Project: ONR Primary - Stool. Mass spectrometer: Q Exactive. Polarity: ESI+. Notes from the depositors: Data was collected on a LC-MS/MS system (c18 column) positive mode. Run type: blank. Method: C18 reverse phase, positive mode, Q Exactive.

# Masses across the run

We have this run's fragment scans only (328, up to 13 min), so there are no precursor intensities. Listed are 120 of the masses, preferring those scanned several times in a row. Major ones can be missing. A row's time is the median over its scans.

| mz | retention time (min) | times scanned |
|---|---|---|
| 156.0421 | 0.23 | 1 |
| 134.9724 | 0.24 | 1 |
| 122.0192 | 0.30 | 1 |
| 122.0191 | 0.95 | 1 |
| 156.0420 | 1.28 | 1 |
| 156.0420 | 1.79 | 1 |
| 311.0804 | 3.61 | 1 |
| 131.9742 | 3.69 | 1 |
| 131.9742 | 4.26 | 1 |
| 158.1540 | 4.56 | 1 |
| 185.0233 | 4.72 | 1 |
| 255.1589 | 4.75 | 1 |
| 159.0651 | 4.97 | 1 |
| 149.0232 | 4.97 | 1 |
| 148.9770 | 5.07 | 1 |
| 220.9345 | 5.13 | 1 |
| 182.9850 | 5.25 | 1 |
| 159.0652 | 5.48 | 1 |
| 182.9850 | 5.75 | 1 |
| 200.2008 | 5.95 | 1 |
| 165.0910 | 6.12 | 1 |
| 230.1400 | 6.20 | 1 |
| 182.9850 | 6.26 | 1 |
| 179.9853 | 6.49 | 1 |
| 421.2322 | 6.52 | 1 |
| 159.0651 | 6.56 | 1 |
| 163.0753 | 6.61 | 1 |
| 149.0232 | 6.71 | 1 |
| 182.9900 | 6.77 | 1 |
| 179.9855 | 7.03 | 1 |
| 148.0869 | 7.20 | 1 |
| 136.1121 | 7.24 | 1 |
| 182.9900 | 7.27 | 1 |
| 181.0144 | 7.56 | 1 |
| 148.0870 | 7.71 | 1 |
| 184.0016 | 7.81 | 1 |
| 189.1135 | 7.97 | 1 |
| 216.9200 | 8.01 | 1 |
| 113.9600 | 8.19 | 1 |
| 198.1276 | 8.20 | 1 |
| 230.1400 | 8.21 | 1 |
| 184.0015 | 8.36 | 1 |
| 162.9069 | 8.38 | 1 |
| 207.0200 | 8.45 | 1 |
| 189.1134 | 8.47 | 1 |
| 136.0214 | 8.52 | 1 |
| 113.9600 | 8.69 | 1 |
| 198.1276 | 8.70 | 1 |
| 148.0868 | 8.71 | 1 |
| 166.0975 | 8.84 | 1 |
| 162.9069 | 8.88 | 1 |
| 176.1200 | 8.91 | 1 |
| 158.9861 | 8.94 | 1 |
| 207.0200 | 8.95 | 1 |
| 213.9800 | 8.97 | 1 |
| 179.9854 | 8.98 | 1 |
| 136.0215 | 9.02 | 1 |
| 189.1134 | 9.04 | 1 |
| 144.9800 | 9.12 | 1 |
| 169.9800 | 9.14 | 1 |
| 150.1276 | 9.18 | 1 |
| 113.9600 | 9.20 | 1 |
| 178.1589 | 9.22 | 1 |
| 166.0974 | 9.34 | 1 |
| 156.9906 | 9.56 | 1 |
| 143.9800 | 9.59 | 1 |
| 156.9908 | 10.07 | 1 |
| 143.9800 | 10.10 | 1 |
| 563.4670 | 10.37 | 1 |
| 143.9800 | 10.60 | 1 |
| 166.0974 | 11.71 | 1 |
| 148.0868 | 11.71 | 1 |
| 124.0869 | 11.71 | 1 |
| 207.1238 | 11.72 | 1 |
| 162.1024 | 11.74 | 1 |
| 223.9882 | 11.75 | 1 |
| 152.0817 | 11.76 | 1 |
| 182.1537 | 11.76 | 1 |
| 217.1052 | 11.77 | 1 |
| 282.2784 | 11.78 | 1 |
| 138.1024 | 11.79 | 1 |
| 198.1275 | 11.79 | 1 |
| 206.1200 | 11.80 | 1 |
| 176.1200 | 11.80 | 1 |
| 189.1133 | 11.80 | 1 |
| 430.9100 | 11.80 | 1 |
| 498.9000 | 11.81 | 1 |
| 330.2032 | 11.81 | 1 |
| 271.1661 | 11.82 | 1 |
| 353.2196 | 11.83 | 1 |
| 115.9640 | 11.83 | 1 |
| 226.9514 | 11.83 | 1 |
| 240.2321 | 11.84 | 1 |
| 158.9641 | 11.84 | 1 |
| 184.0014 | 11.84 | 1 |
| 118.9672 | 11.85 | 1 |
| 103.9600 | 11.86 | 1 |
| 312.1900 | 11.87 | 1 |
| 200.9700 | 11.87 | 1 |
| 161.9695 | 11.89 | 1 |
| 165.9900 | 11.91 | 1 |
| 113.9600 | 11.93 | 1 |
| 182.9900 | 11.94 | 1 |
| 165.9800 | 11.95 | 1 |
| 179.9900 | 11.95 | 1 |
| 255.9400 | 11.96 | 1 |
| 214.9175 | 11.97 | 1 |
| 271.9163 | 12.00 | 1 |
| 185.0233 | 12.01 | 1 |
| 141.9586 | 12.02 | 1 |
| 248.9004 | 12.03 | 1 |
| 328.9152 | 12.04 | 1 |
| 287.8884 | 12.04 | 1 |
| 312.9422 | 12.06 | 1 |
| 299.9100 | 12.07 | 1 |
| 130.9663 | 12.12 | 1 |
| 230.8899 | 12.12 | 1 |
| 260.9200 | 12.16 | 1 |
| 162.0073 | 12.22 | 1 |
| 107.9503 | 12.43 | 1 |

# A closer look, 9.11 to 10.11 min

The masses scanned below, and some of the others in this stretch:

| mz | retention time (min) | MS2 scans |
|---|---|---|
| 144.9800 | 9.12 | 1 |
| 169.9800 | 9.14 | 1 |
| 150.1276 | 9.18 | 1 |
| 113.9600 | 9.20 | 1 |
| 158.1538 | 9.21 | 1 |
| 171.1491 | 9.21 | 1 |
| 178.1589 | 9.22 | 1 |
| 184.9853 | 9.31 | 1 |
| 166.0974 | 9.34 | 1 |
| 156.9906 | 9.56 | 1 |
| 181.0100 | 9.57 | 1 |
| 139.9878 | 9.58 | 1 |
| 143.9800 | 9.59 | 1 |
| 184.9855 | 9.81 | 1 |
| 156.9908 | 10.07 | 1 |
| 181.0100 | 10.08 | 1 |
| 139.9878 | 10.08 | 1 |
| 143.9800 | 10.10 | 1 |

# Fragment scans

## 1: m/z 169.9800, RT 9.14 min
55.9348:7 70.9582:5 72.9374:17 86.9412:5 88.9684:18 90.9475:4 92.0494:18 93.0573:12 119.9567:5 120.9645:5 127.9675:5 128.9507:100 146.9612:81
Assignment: Likely inorganic or metal-containing ion.

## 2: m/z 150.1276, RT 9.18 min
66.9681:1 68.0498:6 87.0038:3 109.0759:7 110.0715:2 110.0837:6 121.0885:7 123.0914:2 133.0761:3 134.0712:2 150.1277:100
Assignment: Composition C10H16N+; not identified further.

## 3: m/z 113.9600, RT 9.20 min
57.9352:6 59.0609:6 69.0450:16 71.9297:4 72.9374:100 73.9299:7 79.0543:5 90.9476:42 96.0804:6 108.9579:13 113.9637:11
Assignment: Likely inorganic or metal-containing ion.

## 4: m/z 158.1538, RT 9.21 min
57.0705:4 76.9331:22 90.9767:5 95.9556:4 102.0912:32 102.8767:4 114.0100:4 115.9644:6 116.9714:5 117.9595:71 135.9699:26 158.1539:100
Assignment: Likely formula C9H19NO ([M+H]+, ion C9H20NO+).

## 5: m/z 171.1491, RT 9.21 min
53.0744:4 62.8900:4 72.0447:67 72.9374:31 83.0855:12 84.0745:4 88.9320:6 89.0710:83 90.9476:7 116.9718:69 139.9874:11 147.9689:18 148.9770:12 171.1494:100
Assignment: [M+H]+ of C9H18N2O; best candidate, uncertain: 3-Cyclohexyl-1,1-dimethylurea, CN(C)C(=O)NC1CCCCC1.
Peak formulas, by exact mass: 171.1494 = precursor | 89.0710 = C3H9N2O+ | 83.0855 = C6H11+ | 72.0447 = C3H6NO+
Structure candidates for C9H18N2O [M+H]+, most likely first: 51% 3-Cyclohexyl-1,1-dimethylurea, CN(C)C(=O)NC1CCCCC1 | 49% something else

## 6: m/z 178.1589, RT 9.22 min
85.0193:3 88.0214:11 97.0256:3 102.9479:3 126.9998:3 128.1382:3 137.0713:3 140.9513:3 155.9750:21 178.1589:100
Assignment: Tentative composition C12H20N+. This scan alone may not settle the call.

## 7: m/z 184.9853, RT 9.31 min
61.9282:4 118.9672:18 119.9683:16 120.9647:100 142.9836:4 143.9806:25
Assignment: Likely inorganic or metal-containing ion.

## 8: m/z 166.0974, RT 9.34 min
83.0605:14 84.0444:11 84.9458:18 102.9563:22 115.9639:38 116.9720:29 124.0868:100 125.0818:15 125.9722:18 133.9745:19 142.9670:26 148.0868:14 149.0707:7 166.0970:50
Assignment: Composition C8H12N3O+; not identified further. This scan alone may not settle the call.

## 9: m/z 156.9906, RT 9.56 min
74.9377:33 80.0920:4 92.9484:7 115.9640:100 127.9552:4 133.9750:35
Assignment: Likely inorganic or metal-containing ion.

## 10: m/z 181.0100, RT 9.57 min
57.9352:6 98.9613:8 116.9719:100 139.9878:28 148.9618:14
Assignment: Likely inorganic or metal-containing ion.

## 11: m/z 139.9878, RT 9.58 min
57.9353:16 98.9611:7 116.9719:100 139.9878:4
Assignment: Likely inorganic or metal-containing ion.

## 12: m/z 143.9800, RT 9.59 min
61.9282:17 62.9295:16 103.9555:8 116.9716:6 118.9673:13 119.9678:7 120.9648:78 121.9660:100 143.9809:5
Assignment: Likely inorganic or metal-containing ion.

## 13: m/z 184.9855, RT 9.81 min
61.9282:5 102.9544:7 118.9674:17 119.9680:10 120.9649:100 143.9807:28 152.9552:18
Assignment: Likely inorganic or metal-containing ion.

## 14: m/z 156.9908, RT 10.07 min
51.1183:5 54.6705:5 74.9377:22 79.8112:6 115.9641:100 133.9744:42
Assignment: Likely nickel adduct ion: NiC4H7N2O+.

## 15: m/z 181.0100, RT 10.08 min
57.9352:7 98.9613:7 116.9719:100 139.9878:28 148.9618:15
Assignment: Likely inorganic or metal-containing ion.

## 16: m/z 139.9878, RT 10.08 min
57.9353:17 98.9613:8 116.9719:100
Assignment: Likely inorganic or metal-containing ion.

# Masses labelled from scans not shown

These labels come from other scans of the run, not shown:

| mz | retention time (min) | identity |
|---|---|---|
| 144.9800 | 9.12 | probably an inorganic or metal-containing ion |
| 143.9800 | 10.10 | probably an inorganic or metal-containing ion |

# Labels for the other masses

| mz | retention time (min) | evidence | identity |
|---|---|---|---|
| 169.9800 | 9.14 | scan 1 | probably an inorganic or metal-containing ion |
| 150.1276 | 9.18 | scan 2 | probably C10H16N+ |
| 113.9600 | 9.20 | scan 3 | probably an inorganic or metal-containing ion |
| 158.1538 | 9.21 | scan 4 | probably C9H19NO [M+H]+ |
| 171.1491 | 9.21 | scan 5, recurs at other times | tentatively 3-Cyclohexyl-1,1-dimethylurea, C9H18N2O [M+H]+ (perhaps background, or a peak's tail) |
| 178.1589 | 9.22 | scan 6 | tentatively C12H20N+ |
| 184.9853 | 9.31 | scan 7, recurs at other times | probably an inorganic or metal-containing ion (perhaps background, or a peak's tail) |
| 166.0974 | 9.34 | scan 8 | probably C8H12N3O+ |
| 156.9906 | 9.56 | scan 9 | probably an inorganic or metal-containing ion |
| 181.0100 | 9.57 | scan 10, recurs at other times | probably an inorganic or metal-containing ion (perhaps background, or a peak's tail) |
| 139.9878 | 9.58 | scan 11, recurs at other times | probably an inorganic or metal-containing ion (perhaps background, or a peak's tail) |
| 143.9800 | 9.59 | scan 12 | probably an inorganic or metal-containing ion |
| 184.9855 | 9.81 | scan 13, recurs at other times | probably an inorganic or metal-containing ion (perhaps background, or a peak's tail) |
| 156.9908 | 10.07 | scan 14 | probably a nickel adduct ion |
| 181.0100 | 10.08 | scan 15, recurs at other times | probably an inorganic or metal-containing ion (perhaps background, or a peak's tail) |
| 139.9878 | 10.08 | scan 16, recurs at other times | probably an inorganic or metal-containing ion (perhaps background, or a peak's tail) |